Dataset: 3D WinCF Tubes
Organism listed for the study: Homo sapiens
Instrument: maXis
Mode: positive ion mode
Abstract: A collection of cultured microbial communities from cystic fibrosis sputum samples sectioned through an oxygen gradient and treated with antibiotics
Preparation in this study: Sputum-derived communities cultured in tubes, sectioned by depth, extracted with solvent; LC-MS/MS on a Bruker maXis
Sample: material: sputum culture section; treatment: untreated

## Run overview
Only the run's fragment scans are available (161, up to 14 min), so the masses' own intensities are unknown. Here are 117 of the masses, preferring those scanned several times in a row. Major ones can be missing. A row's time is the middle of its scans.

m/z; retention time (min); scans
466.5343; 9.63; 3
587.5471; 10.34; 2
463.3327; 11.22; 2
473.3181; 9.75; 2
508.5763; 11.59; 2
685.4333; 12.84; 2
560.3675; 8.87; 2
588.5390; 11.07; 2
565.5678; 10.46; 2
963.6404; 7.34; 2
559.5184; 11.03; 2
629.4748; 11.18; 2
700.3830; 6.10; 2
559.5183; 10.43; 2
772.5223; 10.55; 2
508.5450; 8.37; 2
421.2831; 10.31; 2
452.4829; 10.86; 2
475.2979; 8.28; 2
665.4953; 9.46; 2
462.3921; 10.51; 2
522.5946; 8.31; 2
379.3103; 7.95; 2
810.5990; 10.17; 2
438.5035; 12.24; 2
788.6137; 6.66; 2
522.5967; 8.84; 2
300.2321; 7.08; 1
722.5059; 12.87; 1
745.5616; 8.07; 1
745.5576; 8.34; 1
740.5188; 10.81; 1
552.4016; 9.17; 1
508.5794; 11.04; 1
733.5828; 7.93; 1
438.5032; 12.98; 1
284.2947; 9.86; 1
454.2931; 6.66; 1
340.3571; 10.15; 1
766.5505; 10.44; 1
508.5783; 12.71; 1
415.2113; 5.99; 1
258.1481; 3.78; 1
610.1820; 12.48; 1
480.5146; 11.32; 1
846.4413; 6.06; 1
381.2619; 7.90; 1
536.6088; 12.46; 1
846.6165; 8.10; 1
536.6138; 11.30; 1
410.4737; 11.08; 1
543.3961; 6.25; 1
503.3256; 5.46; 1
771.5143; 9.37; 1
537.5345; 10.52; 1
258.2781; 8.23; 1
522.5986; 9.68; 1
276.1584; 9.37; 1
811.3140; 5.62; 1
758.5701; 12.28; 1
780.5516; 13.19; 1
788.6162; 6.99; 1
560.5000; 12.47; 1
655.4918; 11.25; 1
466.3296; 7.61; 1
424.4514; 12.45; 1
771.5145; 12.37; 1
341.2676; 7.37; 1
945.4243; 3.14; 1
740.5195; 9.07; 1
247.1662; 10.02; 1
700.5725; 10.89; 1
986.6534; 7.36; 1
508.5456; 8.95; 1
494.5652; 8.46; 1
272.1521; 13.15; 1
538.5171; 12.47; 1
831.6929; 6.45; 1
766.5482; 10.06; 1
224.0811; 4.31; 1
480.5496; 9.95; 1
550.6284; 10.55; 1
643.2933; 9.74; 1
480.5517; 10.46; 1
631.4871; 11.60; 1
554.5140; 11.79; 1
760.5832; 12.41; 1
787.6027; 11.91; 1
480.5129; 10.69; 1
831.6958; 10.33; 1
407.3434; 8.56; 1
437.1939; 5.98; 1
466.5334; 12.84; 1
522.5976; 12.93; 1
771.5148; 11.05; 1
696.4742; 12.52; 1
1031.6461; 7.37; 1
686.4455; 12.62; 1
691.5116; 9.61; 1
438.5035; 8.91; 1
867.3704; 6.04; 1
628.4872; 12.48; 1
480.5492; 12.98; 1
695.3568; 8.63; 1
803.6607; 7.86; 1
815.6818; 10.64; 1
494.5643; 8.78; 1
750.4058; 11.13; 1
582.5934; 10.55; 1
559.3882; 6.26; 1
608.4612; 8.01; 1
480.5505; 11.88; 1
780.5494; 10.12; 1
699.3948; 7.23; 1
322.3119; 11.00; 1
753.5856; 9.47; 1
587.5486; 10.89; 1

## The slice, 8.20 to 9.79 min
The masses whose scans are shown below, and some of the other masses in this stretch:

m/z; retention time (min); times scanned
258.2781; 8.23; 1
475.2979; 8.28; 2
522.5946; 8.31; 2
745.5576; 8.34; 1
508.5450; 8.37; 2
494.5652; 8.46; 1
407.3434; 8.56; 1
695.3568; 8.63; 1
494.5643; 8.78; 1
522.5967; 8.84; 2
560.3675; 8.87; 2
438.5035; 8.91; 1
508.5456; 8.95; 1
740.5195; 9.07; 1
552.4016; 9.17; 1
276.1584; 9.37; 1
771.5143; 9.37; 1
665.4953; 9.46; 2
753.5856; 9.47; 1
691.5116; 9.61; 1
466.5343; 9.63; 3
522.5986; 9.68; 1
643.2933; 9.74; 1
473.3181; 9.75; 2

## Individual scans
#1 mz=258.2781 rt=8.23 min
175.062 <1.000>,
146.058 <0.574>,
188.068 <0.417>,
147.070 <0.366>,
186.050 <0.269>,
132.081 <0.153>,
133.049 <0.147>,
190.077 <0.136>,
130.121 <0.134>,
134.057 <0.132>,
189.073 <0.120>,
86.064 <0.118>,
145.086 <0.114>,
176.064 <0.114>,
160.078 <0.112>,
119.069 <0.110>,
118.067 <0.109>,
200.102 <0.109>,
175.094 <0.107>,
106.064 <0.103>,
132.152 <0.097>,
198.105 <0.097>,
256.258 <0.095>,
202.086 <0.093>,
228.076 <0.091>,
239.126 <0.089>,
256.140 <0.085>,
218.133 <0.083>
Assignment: No formula scored well. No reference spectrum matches.

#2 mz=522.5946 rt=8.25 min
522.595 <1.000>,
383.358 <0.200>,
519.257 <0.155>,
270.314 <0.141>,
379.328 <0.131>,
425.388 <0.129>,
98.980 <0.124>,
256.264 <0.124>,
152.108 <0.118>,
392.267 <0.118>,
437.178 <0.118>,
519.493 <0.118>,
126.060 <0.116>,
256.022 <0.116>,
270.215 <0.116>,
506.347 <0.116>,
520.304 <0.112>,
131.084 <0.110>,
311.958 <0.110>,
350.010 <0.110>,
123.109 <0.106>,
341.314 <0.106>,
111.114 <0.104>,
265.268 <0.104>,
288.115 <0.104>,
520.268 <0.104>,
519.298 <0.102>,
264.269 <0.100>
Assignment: Best ion formula, uncertain: C36H76N+. A better scan would help confirm this. Much of the strong signal is not assigned to this ion.

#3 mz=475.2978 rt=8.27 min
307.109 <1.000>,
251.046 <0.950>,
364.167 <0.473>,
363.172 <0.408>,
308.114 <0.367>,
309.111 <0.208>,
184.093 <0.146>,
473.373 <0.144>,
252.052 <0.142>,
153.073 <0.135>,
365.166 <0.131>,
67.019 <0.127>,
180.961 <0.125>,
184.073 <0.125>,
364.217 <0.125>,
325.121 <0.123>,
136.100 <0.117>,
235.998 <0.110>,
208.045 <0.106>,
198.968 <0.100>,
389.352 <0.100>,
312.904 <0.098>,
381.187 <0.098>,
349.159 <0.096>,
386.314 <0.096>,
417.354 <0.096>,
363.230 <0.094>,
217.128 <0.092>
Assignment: Best ion formula, uncertain: C28H44O4P+. Class: Organic phosphoric acids and derivatives.
Annotated peaks:
- 67.019 C4H3O+
- 251.046 C12H12O4P+
- 307.109 C16H20O4P+
- 363.172 C20H28O4P+
Structure candidates for C28H43O4P [M+H]+, most likely first:
- CC(C)(C)CC(C)(C)c1ccc(OP(=O)(O)Oc2ccc(C(C)(C)CC(C)(C)C)cc2)cc1, p=0.34
- bis(4-tert-butylphenyl) 2-ethylhexyl phosphate, CCCCC(CC)COP(=O)(Oc1ccc(C(C)(C)C)cc1)Oc1ccc(C(C)(C)C)cc1, p=0.08
- bis(2,4-ditert-butylphenyl) hydrogen phosphate, CC(C)(C)c1ccc(OP(=O)(O)Oc2ccc(C(C)(C)C)cc2C(C)(C)C)c(C(C)(C)C)c1, p=0.06
- other, p=0.52

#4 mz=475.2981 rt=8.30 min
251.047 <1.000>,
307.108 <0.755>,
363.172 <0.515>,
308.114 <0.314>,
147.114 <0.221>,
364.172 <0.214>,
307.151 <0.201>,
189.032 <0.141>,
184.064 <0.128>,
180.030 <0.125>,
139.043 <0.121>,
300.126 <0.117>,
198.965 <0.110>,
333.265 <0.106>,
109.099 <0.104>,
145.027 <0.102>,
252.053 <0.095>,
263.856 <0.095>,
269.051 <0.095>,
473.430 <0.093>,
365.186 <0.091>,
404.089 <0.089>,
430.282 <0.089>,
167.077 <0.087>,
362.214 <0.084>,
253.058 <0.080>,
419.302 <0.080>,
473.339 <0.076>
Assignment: Best ion formula, uncertain: C28H44O4P+.
Annotated peaks:
- 307.108 C16H20O4P+
- 363.172 C20H28O4P+
- 365.186 C20H30O4P+
Structure candidates for C28H43O4P [M+H]+, most likely first:
- CC(C)(C)CC(C)(C)c1ccc(OP(=O)(O)Oc2ccc(C(C)(C)CC(C)(C)C)cc2)cc1, p=0.20
- bis(4-tert-butylphenyl) 2-ethylhexyl phosphate, CCCCC(CC)COP(=O)(Oc1ccc(C(C)(C)C)cc1)Oc1ccc(C(C)(C)C)cc1, p=0.05
- other, p=0.75

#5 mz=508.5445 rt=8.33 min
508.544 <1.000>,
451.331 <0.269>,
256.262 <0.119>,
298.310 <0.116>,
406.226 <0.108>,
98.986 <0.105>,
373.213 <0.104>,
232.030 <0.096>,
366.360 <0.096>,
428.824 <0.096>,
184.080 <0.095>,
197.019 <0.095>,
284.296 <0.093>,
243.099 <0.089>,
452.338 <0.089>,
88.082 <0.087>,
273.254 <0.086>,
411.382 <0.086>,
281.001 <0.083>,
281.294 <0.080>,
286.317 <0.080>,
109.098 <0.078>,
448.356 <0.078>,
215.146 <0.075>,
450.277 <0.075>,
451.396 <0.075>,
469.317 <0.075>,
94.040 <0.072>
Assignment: Best ion formula, uncertain: C34H70NO+. A better scan would help confirm this.

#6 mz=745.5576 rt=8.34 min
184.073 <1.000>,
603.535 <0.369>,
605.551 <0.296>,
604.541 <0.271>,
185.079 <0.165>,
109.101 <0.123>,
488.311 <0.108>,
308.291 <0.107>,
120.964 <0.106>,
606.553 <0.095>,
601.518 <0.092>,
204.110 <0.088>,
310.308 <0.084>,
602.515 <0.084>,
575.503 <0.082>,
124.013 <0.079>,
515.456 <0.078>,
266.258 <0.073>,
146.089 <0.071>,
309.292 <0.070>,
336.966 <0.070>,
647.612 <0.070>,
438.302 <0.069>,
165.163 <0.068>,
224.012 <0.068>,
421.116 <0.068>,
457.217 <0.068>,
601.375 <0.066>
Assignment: Best ion formula, uncertain: C41H79NO8P+. What was isolated is the M+1 isotope of that ion.

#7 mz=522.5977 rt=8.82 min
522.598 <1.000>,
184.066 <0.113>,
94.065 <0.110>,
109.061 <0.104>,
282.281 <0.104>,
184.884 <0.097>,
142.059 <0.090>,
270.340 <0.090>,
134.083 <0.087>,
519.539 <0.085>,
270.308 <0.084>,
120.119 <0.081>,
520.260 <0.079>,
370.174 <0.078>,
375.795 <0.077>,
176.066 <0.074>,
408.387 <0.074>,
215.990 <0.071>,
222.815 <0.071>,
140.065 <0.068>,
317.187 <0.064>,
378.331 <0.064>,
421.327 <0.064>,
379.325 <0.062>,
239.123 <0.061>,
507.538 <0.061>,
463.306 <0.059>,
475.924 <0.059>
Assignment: Best ion formula, uncertain: C36H76N+. A better scan would help confirm this.

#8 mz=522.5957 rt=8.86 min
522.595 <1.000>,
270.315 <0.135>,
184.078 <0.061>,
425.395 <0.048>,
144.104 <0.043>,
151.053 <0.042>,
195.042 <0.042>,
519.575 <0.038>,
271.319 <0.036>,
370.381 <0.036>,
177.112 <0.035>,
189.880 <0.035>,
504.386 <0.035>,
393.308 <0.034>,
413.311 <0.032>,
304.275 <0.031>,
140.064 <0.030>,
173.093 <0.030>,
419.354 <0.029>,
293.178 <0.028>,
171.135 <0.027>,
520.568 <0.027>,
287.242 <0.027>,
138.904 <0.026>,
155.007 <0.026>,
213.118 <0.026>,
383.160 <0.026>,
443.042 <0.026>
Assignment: Best ion formula, uncertain: C36H76N+.

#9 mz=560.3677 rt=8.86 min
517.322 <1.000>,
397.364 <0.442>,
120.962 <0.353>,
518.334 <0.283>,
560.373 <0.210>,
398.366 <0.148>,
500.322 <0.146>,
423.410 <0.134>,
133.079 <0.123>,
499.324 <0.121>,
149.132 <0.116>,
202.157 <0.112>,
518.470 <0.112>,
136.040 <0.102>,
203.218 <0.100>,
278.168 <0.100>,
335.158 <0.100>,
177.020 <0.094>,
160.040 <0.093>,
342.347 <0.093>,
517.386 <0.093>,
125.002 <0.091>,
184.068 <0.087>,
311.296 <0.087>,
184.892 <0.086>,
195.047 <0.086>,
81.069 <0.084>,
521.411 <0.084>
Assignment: Tentatively the lipid LPE 22:0 (C27H56NO7P, [M+Na]+).
Annotated peaks:
- 81.069 C6H9+
- 136.040 C7H6NO2+
- 149.132 C11H17+
- 160.040 C9H6NO2+
- 311.296 C20H39O2+
- 335.158 C13H29NaO6P+
- 397.364 C25H49O3+
- 517.322 C25H51NaO7P+ (loss of C2H5N)
- 560.373 precursor

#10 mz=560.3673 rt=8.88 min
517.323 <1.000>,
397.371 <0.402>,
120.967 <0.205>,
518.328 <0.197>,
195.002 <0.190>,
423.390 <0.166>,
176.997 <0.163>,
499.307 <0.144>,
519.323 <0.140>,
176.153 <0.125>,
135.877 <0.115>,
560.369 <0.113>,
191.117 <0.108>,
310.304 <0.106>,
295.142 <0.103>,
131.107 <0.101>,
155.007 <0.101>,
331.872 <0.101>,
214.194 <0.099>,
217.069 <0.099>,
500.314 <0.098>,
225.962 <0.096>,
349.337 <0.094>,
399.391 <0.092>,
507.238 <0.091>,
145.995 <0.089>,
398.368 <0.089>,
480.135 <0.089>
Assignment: Probably LPE 22:0, C27H56NO7P, as [M+Na]+.

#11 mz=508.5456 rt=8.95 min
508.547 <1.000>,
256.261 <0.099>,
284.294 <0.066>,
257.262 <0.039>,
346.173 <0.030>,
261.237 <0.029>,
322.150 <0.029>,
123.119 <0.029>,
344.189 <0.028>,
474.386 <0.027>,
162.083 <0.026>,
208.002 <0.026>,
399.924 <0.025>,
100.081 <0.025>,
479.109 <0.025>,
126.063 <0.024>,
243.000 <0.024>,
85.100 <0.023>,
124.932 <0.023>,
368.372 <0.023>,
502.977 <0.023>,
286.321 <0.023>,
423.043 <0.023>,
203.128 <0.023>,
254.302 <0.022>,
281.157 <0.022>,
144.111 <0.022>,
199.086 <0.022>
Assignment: Best ion formula, uncertain: C34H70NO+.

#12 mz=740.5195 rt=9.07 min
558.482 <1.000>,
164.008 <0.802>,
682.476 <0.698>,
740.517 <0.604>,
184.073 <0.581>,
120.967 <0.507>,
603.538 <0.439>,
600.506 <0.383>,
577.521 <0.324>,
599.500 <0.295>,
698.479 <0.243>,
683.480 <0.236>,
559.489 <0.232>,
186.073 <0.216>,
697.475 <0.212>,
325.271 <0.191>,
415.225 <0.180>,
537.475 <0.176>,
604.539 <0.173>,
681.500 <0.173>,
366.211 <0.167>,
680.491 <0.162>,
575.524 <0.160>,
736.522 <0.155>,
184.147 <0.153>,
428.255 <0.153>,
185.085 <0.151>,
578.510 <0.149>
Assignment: Ion formula C41H75NO8P+; adduct and structure open. A better scan would help confirm this.
Annotated peaks:
- 120.967 C2H2O4P+
- 325.271 C20H37O3+
- 415.225 C21H36O6P+
- 428.255 C22H39NO5P+
- 578.510 C36H68NO4+
- 599.500 C39H67O4+
- 600.506 C35H71NO4P+
- 603.538 C39H71O4+
- 682.476 C38H69NO7P+ (loss of C3H6O)
- 697.475 C39H70O8P+ (loss of C2H5N)
- 698.479 C38H69NO8P+ (loss of C3H6)
- 740.517 precursor

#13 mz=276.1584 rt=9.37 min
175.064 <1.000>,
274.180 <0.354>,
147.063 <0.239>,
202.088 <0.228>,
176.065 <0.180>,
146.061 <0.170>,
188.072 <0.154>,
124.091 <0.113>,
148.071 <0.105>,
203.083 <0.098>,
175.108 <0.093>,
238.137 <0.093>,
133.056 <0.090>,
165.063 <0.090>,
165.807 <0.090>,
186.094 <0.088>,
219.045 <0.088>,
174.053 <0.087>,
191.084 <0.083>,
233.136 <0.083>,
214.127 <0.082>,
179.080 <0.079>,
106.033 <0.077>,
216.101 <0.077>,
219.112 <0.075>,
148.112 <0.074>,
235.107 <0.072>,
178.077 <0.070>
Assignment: Ion C16H22NO3+, likely [M+H]+ of C16H21NO3; structure open.

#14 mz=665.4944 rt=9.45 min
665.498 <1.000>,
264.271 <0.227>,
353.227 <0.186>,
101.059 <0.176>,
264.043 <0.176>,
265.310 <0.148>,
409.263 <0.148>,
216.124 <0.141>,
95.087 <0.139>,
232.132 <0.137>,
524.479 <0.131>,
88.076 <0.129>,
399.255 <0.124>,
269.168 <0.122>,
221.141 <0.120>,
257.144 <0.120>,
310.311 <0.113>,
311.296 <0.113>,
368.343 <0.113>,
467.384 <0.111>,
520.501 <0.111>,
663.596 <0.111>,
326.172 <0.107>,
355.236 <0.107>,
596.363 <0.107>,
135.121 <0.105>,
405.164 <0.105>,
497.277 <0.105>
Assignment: Best ion formula, uncertain: C35H71NO8P+. What was isolated is the M+1 isotope of that ion.

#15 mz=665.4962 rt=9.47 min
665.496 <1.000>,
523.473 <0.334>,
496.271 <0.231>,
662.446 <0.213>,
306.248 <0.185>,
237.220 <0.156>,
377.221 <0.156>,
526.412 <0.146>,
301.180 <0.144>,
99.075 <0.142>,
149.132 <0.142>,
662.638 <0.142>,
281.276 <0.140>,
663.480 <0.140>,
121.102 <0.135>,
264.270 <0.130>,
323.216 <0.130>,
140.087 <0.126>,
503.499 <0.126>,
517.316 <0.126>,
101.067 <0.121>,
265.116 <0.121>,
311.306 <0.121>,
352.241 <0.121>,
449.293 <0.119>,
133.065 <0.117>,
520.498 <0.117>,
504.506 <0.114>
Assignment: Best ion formula, uncertain: C35H71NO8P+. What was isolated is the M+1 isotope of that ion.

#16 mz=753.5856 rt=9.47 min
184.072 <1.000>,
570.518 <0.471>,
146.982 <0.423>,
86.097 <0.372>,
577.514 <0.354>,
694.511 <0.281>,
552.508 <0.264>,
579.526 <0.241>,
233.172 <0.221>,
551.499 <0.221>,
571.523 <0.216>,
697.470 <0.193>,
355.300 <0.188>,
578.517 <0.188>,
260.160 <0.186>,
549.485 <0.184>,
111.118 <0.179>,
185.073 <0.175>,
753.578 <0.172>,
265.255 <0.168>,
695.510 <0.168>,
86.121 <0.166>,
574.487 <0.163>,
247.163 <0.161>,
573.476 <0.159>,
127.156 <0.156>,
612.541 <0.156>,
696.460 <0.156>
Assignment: Best ion formula, uncertain: C43H82N2O6P+. A better scan would help confirm this.

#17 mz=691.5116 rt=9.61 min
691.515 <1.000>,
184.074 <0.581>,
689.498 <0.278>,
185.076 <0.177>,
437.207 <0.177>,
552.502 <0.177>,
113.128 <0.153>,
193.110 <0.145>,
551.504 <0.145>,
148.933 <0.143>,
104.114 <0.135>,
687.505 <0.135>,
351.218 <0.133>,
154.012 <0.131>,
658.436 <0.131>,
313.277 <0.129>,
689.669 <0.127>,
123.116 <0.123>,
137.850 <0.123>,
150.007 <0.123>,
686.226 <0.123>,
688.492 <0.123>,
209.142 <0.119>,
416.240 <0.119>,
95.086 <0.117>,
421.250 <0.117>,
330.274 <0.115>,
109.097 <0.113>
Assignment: Low-mass fragments fit 123.116 C9H15+, 95.086 C7H11+. No formula scored well. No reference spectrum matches.

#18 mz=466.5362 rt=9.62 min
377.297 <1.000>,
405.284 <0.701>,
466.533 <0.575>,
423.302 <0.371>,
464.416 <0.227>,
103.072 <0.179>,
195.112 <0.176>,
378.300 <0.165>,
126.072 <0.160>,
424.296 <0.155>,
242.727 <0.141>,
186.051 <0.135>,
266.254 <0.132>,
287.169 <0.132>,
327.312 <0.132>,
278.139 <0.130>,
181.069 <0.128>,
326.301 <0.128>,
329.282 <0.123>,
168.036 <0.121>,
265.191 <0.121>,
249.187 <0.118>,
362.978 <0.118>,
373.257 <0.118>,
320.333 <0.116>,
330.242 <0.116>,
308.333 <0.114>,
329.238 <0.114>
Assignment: Best ion formula, uncertain: C32H68N+. A better scan would help confirm this. Much of the strong signal is not assigned to this ion.

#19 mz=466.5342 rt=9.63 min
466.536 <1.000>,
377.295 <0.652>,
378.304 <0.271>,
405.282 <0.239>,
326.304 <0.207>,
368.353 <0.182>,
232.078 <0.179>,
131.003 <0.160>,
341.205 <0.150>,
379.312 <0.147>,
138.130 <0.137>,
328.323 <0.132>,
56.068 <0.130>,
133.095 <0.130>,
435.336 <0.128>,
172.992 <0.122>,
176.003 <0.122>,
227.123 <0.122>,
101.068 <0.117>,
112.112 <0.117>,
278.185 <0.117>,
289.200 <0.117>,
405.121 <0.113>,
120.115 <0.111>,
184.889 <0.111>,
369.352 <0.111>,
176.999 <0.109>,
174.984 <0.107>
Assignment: Best ion formula, uncertain: C32H68N+. A better scan would help confirm this. Much of the strong signal is not assigned to this ion.

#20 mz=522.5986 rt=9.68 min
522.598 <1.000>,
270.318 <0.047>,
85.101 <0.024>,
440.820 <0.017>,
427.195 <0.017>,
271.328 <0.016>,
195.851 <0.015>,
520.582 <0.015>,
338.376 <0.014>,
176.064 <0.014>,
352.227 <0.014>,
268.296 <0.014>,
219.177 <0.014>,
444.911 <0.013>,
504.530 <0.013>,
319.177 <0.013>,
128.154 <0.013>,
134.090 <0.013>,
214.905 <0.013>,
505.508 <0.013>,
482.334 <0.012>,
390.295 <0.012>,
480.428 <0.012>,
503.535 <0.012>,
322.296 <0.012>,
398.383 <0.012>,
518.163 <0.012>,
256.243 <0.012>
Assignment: Best ion formula, uncertain: C36H76N+. A better scan would help confirm this.

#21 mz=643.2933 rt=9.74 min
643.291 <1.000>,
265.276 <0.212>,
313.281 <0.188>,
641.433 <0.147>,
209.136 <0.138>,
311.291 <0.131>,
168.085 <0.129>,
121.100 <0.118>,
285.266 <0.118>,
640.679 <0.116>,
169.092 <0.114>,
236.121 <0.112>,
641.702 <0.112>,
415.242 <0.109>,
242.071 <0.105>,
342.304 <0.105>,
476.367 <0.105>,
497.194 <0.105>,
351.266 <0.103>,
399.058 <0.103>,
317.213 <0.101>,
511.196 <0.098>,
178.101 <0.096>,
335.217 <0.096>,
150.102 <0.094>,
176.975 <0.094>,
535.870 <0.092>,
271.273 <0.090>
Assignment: Best ion formula, uncertain: C33H50NaO7P2+. This ion alone may not settle the call.

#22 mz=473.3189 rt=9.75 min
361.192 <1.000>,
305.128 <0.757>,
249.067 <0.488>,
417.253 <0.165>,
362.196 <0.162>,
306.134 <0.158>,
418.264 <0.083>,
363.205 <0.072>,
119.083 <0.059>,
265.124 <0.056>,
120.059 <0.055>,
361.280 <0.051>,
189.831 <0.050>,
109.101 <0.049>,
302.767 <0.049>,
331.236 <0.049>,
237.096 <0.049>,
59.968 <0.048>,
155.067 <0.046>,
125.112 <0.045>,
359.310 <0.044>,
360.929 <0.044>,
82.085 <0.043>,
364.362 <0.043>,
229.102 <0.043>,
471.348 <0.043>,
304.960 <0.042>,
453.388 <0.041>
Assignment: Ion C29H46O3P+, likely [M+H]+ of C29H45O3P; structure open.
Annotated peaks:
- 109.101 C8H13+
- 229.102 C18H13+
- 305.128 C17H22O3P+
- 331.236 C18H36O3P+
- 361.192 C21H30O3P+
- 363.205 C21H32O3P+
- 417.253 C25H38O3P+ (loss of C4H8)
Structure candidates for C29H45O3P [M+H]+, most likely first:
- CC(C)(C)c1ccc(OP(C)(=O)Oc2ccc(C(C)(C)C)cc2C(C)(C)C)c(C(C)(C)C)c1, p=0.25
- bis(2,4-ditert-butylphenyl) methyl phosphite, COP(Oc1ccc(C(C)(C)C)cc1C(C)(C)C)Oc1ccc(C(C)(C)C)cc1C(C)(C)C, p=0.14
- Cc1cc(C(C)(C)C)c(OP(O)Oc2ccc(C(C)(C)C)cc2C(C)(C)C)c(C(C)(C)C)c1, p=0.11
- other, p=0.50

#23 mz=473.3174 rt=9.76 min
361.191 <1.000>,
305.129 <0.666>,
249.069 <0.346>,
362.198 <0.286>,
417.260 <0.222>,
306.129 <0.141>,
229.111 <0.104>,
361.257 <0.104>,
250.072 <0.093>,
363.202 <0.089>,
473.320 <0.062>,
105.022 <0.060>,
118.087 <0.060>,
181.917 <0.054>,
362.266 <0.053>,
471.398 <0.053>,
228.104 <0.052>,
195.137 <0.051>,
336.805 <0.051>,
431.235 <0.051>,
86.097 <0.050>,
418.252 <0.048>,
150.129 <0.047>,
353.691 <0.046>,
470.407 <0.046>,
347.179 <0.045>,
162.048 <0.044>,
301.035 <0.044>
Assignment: Ion C29H46O3P+, likely [M+H]+ of C29H45O3P; structure open.
Annotated peaks:
- 305.129 C17H22O3P+
- 347.179 C20H28O3P+
- 361.191 C21H30O3P+
- 473.320 precursor
Structure candidates for C29H45O3P [M+H]+, most likely first:
- CC(C)(C)c1ccc(OP(C)(=O)Oc2ccc(C(C)(C)C)cc2C(C)(C)C)c(C(C)(C)C)c1, p=0.25
- bis(2,4-ditert-butylphenyl) methyl phosphite, COP(Oc1ccc(C(C)(C)C)cc1C(C)(C)C)Oc1ccc(C(C)(C)C)cc1C(C)(C)C, p=0.14
- Cc1cc(C(C)(C)C)c(OP(O)Oc2ccc(C(C)(C)C)cc2C(C)(C)C)c(C(C)(C)C)c1, p=0.11
- other, p=0.50

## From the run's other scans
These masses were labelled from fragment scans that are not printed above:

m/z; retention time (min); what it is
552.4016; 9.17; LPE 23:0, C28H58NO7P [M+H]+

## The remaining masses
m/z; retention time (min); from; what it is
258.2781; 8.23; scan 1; unknown
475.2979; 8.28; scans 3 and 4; tentatively C28H44O4P+
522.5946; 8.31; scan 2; tentatively C36H76N+ (the spectrum may be mixed)
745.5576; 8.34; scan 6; perhaps an isotope peak of C41H79NO8P+
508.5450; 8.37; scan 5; tentatively C34H70NO+
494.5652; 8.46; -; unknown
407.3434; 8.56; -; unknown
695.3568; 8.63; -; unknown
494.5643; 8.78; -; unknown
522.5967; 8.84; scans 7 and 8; tentatively C36H76N+
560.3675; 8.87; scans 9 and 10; likely LPE 22:0, C27H56NO7P [M+Na]+
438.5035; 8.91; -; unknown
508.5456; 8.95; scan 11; tentatively C34H70NO+
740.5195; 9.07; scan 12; probably C41H75NO8P+
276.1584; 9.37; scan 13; probably C16H21NO3 [M+H]+
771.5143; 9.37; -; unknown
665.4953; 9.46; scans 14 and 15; perhaps an isotope peak of C35H71NO8P+
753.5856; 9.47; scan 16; tentatively C43H82N2O6P+
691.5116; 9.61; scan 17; unknown
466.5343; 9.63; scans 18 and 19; tentatively C32H68N+ (the spectrum may be mixed)
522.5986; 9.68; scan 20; tentatively C36H76N+
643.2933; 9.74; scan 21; tentatively C33H50NaO7P2+
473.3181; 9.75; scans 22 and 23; probably C29H45O3P [M+H]+